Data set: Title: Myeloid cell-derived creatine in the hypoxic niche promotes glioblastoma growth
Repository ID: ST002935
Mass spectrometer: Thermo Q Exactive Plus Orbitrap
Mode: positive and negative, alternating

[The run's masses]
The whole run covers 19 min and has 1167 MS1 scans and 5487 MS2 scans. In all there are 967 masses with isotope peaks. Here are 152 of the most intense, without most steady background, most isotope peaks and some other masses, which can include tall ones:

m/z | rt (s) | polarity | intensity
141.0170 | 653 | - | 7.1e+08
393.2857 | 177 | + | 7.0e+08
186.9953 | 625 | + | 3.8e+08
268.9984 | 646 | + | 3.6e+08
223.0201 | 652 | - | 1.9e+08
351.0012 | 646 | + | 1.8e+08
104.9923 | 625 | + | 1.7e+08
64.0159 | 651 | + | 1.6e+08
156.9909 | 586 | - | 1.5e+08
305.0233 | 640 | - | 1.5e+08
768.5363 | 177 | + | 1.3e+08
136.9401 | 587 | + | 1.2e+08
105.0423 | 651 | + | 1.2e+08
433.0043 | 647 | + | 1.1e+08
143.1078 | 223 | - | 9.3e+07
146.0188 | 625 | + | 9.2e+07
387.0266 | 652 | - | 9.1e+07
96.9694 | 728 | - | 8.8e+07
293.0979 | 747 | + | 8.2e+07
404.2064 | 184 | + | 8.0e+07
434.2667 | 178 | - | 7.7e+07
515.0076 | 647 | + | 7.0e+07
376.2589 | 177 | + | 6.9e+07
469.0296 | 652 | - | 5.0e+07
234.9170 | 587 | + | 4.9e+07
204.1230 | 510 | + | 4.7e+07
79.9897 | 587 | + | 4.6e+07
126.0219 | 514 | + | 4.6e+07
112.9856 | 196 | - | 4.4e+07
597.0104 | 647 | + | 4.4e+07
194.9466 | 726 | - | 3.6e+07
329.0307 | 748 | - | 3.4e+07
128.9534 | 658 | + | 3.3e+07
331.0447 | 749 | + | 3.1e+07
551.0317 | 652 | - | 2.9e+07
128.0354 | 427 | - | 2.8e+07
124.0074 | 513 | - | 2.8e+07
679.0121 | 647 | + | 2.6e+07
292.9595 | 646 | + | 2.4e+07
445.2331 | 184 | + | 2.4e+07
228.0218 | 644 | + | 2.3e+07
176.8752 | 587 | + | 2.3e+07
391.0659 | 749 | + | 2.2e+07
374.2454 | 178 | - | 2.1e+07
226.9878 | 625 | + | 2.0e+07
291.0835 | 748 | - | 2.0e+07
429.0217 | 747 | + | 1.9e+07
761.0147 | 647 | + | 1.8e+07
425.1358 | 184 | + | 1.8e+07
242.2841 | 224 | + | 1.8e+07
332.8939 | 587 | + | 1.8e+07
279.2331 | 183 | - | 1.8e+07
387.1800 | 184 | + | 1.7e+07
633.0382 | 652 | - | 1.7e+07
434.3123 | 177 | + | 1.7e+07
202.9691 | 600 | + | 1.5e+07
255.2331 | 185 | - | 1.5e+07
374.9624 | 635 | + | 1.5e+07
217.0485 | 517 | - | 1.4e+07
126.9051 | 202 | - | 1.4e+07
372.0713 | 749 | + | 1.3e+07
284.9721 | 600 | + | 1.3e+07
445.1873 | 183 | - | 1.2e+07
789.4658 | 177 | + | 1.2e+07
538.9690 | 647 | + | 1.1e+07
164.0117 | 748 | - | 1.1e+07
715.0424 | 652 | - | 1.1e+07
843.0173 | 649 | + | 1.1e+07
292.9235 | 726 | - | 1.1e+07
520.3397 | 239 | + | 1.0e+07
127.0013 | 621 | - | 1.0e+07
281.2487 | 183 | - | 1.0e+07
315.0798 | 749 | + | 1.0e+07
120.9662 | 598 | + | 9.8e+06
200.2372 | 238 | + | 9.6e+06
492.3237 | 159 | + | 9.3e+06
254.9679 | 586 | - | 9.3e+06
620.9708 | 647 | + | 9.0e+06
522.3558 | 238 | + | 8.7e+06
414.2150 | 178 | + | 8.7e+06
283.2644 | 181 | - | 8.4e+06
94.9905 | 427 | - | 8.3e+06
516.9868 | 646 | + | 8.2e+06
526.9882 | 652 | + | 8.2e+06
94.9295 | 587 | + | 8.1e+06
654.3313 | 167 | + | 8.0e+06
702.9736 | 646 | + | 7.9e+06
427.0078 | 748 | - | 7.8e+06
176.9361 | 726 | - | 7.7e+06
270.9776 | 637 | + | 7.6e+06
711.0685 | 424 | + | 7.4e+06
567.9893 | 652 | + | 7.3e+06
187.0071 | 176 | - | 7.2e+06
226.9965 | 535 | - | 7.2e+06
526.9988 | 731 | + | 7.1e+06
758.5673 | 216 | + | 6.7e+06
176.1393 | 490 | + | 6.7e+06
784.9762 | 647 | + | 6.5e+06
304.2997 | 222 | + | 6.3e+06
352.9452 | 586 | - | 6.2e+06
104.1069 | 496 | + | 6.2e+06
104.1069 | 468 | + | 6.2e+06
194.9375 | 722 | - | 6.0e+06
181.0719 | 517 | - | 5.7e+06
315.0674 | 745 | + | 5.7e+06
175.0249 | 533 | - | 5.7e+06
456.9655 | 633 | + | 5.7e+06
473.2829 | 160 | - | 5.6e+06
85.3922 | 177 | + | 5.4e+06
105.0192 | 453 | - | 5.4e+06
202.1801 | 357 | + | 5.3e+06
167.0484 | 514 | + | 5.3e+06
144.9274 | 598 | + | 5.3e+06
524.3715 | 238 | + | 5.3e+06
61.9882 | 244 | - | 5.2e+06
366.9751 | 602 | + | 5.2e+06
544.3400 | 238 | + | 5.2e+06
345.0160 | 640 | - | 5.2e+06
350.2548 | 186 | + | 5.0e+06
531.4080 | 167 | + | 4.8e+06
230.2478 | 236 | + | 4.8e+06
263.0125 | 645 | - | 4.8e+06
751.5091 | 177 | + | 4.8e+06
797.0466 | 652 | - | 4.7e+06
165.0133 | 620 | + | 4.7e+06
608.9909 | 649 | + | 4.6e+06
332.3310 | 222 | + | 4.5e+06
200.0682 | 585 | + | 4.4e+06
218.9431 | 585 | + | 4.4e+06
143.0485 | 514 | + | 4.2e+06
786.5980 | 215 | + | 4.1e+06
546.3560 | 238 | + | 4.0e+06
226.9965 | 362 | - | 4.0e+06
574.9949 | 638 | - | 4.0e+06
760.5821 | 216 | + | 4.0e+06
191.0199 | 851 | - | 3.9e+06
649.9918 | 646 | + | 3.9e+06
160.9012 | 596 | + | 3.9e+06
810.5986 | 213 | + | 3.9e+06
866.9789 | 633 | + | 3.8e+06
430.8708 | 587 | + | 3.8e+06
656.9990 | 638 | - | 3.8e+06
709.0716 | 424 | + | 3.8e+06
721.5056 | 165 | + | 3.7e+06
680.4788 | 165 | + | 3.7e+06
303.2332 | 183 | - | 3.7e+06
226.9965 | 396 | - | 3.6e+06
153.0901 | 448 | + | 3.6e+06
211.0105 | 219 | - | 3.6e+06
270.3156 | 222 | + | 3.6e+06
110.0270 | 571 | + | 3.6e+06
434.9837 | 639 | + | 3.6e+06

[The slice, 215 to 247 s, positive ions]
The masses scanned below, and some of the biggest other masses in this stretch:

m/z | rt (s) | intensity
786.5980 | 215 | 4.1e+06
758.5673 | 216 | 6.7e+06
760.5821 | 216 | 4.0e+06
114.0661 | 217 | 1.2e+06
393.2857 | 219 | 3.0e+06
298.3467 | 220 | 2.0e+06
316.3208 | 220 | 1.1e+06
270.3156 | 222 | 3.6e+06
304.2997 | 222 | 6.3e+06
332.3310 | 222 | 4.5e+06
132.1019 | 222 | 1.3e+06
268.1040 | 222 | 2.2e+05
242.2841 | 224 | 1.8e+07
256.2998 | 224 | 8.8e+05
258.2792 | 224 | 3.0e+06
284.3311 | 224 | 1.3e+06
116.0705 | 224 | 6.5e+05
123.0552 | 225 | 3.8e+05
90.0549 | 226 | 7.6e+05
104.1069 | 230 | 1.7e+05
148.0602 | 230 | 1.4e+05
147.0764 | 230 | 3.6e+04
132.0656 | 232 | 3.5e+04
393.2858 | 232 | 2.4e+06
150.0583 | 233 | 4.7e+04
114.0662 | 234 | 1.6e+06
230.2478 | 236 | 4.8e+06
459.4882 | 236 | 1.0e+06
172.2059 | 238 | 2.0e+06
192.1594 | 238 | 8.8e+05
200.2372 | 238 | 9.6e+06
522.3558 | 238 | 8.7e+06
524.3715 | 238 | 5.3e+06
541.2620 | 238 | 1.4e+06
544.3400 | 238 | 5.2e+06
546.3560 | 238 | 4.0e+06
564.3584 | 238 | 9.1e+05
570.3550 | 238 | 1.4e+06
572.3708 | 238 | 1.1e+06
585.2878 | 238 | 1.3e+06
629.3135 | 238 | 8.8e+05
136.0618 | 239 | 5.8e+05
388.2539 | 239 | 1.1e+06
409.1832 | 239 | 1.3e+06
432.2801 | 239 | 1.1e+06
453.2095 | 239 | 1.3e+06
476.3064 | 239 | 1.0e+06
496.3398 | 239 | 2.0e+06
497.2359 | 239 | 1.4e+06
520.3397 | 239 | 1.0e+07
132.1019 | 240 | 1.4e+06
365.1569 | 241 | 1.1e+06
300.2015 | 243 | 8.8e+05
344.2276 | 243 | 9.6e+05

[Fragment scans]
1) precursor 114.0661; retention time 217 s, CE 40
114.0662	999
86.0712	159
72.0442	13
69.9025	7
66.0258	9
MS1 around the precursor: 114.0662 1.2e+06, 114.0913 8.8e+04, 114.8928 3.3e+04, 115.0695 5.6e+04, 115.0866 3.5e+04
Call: Ion C4H8N3O+, likely [M+H]+ of C4H7N3O; structure open.
Fragment ions: m/z 114.0662 precursor; m/z 86.0712 C3H8N3+ (CO lost); m/z 72.0442 C3H6NO+ (CH2N2 lost)
Chance of each structure for C4H7N3O [M+H]+: Creatinine, Cn1cc(O)nc1N (0.15); not listed (0.85)

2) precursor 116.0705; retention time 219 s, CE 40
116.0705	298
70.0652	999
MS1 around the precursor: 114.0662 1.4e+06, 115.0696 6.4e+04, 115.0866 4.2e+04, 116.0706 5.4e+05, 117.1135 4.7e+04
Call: Tentatively Proline, O=C(O)C1CCCN1 (C5H9NO2, [M+H]+).
Fragment ions: m/z 116.0705 precursor; m/z 70.0652 C4H8N+ (CH2O2 lost)
Chance of each structure for C5H9NO2 [M+H]+: Proline, O=C(O)C1CCCN1 (0.61); not listed (0.39)

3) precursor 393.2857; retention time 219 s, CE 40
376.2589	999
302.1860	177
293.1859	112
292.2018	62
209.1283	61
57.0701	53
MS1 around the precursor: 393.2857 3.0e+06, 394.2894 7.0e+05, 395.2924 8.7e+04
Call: Tentatively CC(C)(C)C(=O)Nc1cc(NC(=O)C(C)(C)C)cc(NC(=O)C(C)(C)C)c1 (C21H33N3O3, [M+NH4]+).
Fragment ions: m/z 376.2589 C21H34N3O3+ (NH3 lost); m/z 293.1859 C16H25N2O3+ (C5H12N2 lost); m/z 292.2018 C16H26N3O2+ (C5H11NO lost); m/z 209.1283 C11H17N2O2+ (C10H20N2O lost); m/z 57.0701 C4H9+
Chance of each structure for C21H33N3O3 [M+NH4]+: CC(C)(C)C(=O)Nc1cc(NC(=O)C(C)(C)C)cc(NC(=O)C(C)(C)C)c1 (0.65); N-[3,5-bis(2-methylbutanoylamino)phenyl]-2-methylbutanamide, CCC(C)C(=O)Nc1cc(NC(=O)C(C)CC)cc(NC(=O)C(C)CC)c1 (0.05); not listed (0.30)

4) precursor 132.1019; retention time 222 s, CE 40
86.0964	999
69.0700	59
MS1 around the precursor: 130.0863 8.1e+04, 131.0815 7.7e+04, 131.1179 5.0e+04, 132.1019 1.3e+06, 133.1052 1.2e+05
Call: [M+H]+ of C6H13NO2; a weak lead is Isoleucine, CCC(C)C(N)C(=O)O or something close to it. Likely class: Carboxylic acids and derivatives.
Fragment ions: m/z 86.0964 C5H12N+ (CH2O2 lost); m/z 69.0700 C5H9+ (CH5NO2 lost)

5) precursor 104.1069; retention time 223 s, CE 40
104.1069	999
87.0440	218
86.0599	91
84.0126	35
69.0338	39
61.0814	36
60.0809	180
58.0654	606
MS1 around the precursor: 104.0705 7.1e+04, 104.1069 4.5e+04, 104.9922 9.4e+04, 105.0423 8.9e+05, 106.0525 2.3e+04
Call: Tentatively Choline, C[N+](C)(C)CCO (C5H14NO, [M]+). Likely class: Organonitrogen compounds. The spectrum may be mixed.
Fragment ions: m/z 104.1069 precursor; m/z 60.0809 C3H10N+ (C2H4O lost); m/z 58.0654 C3H8N+ (C2H6O lost)
Chance of each structure for C5H14NO [M]+: Choline, C[N+](C)(C)CCO (0.59); not listed (0.41)

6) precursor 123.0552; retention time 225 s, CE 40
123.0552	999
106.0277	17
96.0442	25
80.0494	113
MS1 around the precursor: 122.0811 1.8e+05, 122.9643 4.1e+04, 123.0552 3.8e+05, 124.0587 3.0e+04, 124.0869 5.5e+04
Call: [M+H]+ of C6H6N2O, probably Nicotinamide, NC(=O)c1cccnc1. Likely class: Pyridines and derivatives.
Fragment ions: m/z 123.0552 precursor; m/z 106.0277 C6H4NO+ (NH3 lost); m/z 96.0442 C5H6NO+ (HCN lost); m/z 80.0494 C5H6N+ (HNCO lost)
Chance of each structure for C6H6N2O [M+H]+: Nicotinamide, NC(=O)c1cccnc1 (0.88); not listed (0.12)

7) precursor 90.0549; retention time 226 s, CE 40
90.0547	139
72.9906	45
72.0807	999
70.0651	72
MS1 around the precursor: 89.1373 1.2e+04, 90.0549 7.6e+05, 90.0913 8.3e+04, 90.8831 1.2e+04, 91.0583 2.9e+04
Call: Tentative composition C3H8NO2+. Some main peaks are unassigned, so the spectrum may be mixed.

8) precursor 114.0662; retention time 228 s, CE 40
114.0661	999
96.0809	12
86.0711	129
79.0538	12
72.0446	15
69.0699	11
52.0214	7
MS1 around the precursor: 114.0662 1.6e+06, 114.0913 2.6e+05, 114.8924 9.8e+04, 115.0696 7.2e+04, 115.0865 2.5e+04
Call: [M+H]+ of C4H7N3O; a weak lead is Creatinine, CN1CC(=O)NC1=N or something close to it.
Fragment ions: m/z 114.0661 precursor; m/z 86.0711 C3H8N3+ (CO lost); m/z 72.0446 C3H6NO+ (CH2N2 lost)
Chance of each structure: Creatinine, CN1CC(=O)NC1=N as [M+H]+ (0.26); Creatine, CN(CC(=O)O)C(=N)N as [M+H-H2O]+ (0.07); not listed (0.67)

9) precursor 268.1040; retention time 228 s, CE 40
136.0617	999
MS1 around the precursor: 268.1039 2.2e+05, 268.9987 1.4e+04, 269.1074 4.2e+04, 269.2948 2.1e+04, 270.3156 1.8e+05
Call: Ion formula C10H14N5O4+; adduct and structure open. A better scan would help confirm this.
Fragment ions: m/z 136.0617 C5H6N5+ (C5H8O4 lost)
Chance of each structure for C10H13N5O4 [M+H]+: 2-(hydroxymethyl)-5-(2-imino-1H-purin-9-yl)oxolane-3,4-diol, N=c1nc2c(c[nH]1)ncn2C1OC(CO)C(O)C1O (0.11); Adenosine, Nc1ncnc2c1ncn2C1OC(CO)C(O)C1O (0.06); 2-(6-aminopurin-9-yl)oxane-3,4,5-triol, Nc1ncnc2c1ncn2C1OCC(O)C(O)C1O (0.05); not listed (0.78)

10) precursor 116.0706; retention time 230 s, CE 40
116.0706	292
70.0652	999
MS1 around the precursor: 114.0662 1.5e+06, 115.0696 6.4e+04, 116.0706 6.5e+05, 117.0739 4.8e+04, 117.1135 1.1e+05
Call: Tentatively Proline, O=C(O)C1CCCN1 (C5H9NO2, [M+H]+). Likely class: Carboxylic acids and derivatives.
Fragment ions: m/z 116.0706 precursor; m/z 70.0652 C4H8N+ (CH2O2 lost)
Chance of each structure for C5H9NO2 [M+H]+: Proline, O=C(O)C1CCCN1 (0.61); not listed (0.39)

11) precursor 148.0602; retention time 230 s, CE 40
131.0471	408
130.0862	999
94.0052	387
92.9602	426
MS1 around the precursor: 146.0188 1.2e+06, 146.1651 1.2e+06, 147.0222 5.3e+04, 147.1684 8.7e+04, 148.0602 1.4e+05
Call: Tentative composition C5H10NO4+. Some main peaks are unassigned, so the spectrum may be mixed.

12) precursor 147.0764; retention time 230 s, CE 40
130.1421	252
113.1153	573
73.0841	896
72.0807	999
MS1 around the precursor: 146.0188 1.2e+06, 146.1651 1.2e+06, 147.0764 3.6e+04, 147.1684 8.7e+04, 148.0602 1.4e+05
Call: [M+H]+ of C5H10N2O3; a weak lead is Glutamine, NC(=O)CCC(N)C(=O)O or something close to it. The spectrum may be mixed.

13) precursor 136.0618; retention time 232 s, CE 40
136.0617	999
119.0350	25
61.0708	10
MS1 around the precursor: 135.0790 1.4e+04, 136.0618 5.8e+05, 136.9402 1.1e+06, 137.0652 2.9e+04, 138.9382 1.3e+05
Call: Ion formula C5H6N5+; adduct and structure open. A better scan would help confirm this.
Fragment ions: m/z 136.0617 precursor; m/z 119.0350 C5H3N4+ (NH3 lost)

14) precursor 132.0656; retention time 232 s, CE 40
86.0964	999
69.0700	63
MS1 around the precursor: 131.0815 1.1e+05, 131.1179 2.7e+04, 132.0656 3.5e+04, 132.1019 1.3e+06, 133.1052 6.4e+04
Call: Ion formula C5H10NO3+; adduct and structure open. A better scan would help confirm this. Some main peaks are unassigned, so the spectrum may be mixed. The spectrum may be mixed.

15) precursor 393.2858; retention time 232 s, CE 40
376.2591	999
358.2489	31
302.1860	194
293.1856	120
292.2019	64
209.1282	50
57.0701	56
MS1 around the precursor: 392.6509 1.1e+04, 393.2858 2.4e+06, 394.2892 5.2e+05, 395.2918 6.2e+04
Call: Tentatively CC(C)(C)C(=O)Nc1cc(NC(=O)C(C)(C)C)cc(NC(=O)C(C)(C)C)c1 (C21H33N3O3, [M+NH4]+). Likely class: Benzene and substituted derivatives.
Fragment ions: m/z 376.2591 C21H34N3O3+ (NH3 lost); m/z 293.1856 C16H25N2O3+ (C5H12N2 lost); m/z 292.2019 C16H26N3O2+ (C5H11NO lost); m/z 209.1282 C11H17N2O2+ (C10H20N2O lost); m/z 57.0701 C4H9+
Chance of each structure for C21H33N3O3 [M+NH4]+: CC(C)(C)C(=O)Nc1cc(NC(=O)C(C)(C)C)cc(NC(=O)C(C)(C)C)c1 (0.65); N-[3,5-bis(2-methylbutanoylamino)phenyl]-2-methylbutanamide, CCC(C)C(=O)Nc1cc(NC(=O)C(C)CC)cc(NC(=O)C(C)CC)c1 (0.05); not listed (0.30)

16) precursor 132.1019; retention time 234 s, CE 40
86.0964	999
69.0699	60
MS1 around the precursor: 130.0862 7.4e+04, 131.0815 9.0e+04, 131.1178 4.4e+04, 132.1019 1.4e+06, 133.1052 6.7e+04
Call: [M+H]+ of C6H13NO2; a weak lead is Isoleucine, CCC(C)C(N)C(=O)O or something close to it. Likely class: Carboxylic acids and derivatives.
Fragment ions: m/z 86.0964 C5H12N+ (CH2O2 lost); m/z 69.0699 C5H9+ (CH5NO2 lost)

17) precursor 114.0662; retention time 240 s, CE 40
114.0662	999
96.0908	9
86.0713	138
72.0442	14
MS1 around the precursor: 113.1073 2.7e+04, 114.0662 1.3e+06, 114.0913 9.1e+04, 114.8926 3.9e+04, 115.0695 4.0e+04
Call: Ion C4H8N3O+, likely [M+H]+ of C4H7N3O; structure open.
Fragment ions: m/z 114.0662 precursor; m/z 86.0713 C3H8N3+ (CO lost); m/z 72.0442 C3H6NO+ (CH2N2 lost)
Chance of each structure for C4H7N3O [M+H]+: Creatinine, CN1CC(=O)NC1=N (0.27); not listed (0.73)

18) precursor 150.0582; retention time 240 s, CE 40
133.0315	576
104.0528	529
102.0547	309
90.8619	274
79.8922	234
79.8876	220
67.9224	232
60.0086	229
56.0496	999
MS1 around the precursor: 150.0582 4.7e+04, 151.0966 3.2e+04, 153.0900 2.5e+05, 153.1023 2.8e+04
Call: Tentatively Methionine, CSCCC(N)C(=O)O (C5H11NO2S, [M+H]+).
Fragment ions: m/z 133.0315 C5H9O2S+ (NH3 lost); m/z 104.0528 C4H10NS+ (CH2O2 lost); m/z 102.0547 C4H8NO2+ (CH4S lost); m/z 60.0086 CH2NO2+ (C4H10S lost); m/z 56.0496 C3H6N+ (C2H6O2S lost)
Chance of each structure for C5H11NO2S [M+H]+: Methionine, CSCCC(N)C(=O)O (0.56); not listed (0.44)

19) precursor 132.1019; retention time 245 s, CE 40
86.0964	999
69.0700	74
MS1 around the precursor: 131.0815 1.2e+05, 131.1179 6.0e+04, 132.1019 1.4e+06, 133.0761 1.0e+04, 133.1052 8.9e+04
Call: [M+H]+ of C6H13NO2; a weak lead is Isoleucine, CCC(C)C(N)C(=O)O or something close to it.
Fragment ions: m/z 86.0964 C5H12N+ (CH2O2 lost); m/z 69.0700 C5H9+ (CH5NO2 lost)

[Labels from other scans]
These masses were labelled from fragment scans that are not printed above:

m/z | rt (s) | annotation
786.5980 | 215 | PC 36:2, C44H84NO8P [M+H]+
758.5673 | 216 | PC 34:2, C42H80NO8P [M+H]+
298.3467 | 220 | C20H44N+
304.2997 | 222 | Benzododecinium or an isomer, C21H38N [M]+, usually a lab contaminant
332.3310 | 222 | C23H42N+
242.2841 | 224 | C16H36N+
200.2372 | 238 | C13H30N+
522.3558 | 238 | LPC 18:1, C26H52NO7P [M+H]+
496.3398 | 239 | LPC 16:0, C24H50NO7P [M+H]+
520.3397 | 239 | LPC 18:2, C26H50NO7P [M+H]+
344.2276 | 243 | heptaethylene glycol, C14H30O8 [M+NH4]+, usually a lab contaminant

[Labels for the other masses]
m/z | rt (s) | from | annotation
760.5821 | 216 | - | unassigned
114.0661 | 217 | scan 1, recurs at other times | probably C4H7N3O [M+H]+ (perhaps background, or a peak's tail)
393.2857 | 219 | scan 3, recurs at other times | tentatively CC(C)(C)C(=O)Nc1cc(NC(=O)C(C)(C)C)cc(NC(=O)C(C)(C)C)c1, C21H33N3O3 [M+NH4]+, usually a lab contaminant (perhaps background, or a peak's tail)
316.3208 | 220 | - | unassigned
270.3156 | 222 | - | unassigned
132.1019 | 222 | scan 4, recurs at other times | tentatively Isoleucine or an isomer, C6H13NO2 [M+H]+ (perhaps background, or a peak's tail)
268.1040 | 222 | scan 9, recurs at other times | probably C10H14N5O4+ (perhaps background, or a peak's tail)
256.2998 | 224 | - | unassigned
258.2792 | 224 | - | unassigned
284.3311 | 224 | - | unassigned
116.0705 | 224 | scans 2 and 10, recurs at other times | tentatively Proline, C5H9NO2 [M+H]+ (perhaps background, or a peak's tail)
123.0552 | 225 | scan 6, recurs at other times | likely Nicotinamide, C6H6N2O [M+H]+ (perhaps background, or a peak's tail)
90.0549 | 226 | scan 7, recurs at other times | tentatively C3H8NO2+ (the spectrum may be mixed) (perhaps background, or a peak's tail)
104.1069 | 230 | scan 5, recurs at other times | tentatively Choline, C5H14NO [M]+ (the spectrum may be mixed) (perhaps background, or a peak's tail)
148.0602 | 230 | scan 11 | tentatively C5H10NO4+ (the spectrum may be mixed)
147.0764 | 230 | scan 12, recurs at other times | tentatively Glutamine or an isomer, C5H10N2O3 [M+H]+ (the spectrum may be mixed) (perhaps background, or a peak's tail)
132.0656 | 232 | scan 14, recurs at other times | probably C5H10NO3+ (the spectrum may be mixed) (perhaps background, or a peak's tail)
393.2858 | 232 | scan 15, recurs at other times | tentatively CC(C)(C)C(=O)Nc1cc(NC(=O)C(C)(C)C)cc(NC(=O)C(C)(C)C)c1, C21H33N3O3 [M+NH4]+, usually a lab contaminant (perhaps background, or a peak's tail)
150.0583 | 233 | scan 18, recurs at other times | tentatively Methionine, C5H11NO2S [M+H]+ (perhaps background, or a peak's tail)
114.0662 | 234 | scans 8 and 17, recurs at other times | tentatively Creatinine or an isomer, C4H7N3O [M+H]+ (perhaps background, or a peak's tail)
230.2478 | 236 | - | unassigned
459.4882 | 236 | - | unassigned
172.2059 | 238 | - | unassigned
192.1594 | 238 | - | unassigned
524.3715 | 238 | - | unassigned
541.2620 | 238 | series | probably an ethoxylated polymer, in a series with steps of C2H4O
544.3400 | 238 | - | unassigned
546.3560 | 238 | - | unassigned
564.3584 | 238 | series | probably an ethoxylated polymer, in a series with steps of C2H4O
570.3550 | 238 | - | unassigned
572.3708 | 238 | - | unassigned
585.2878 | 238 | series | probably an ethoxylated polymer, in a series with steps of C2H4O
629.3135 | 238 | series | probably an ethoxylated polymer, in a series with steps of C2H4O
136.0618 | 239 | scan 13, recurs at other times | probably C5H6N5+ (perhaps background, or a peak's tail)
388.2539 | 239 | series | probably an ethoxylated polymer, in a series with steps of C2H4O
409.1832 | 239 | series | probably an ethoxylated polymer, in a series with steps of C2H4O
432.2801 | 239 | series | probably an ethoxylated polymer, in a series with steps of C2H4O
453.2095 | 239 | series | probably an ethoxylated polymer, in a series with steps of C2H4O
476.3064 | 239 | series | probably an ethoxylated polymer, in a series with steps of C2H4O
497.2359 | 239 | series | probably an ethoxylated polymer, in a series with steps of C2H4O
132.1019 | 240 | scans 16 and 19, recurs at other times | tentatively Isoleucine or an isomer, C6H13NO2 [M+H]+ (perhaps background, or a peak's tail)
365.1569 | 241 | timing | probably [M+K]+ of the molecule that gives 344.2276 (heptaethylene glycol), usually a lab contaminant
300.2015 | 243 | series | probably an ethoxylated polymer, in a series with steps of C2H4O

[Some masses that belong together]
- At 243 s, 2 masses probably come from one molecule, heptaethylene glycol (C14H30O8), usually a lab contaminant: 344.2276 [M+NH4]+ and 365.1569 [M+K]+.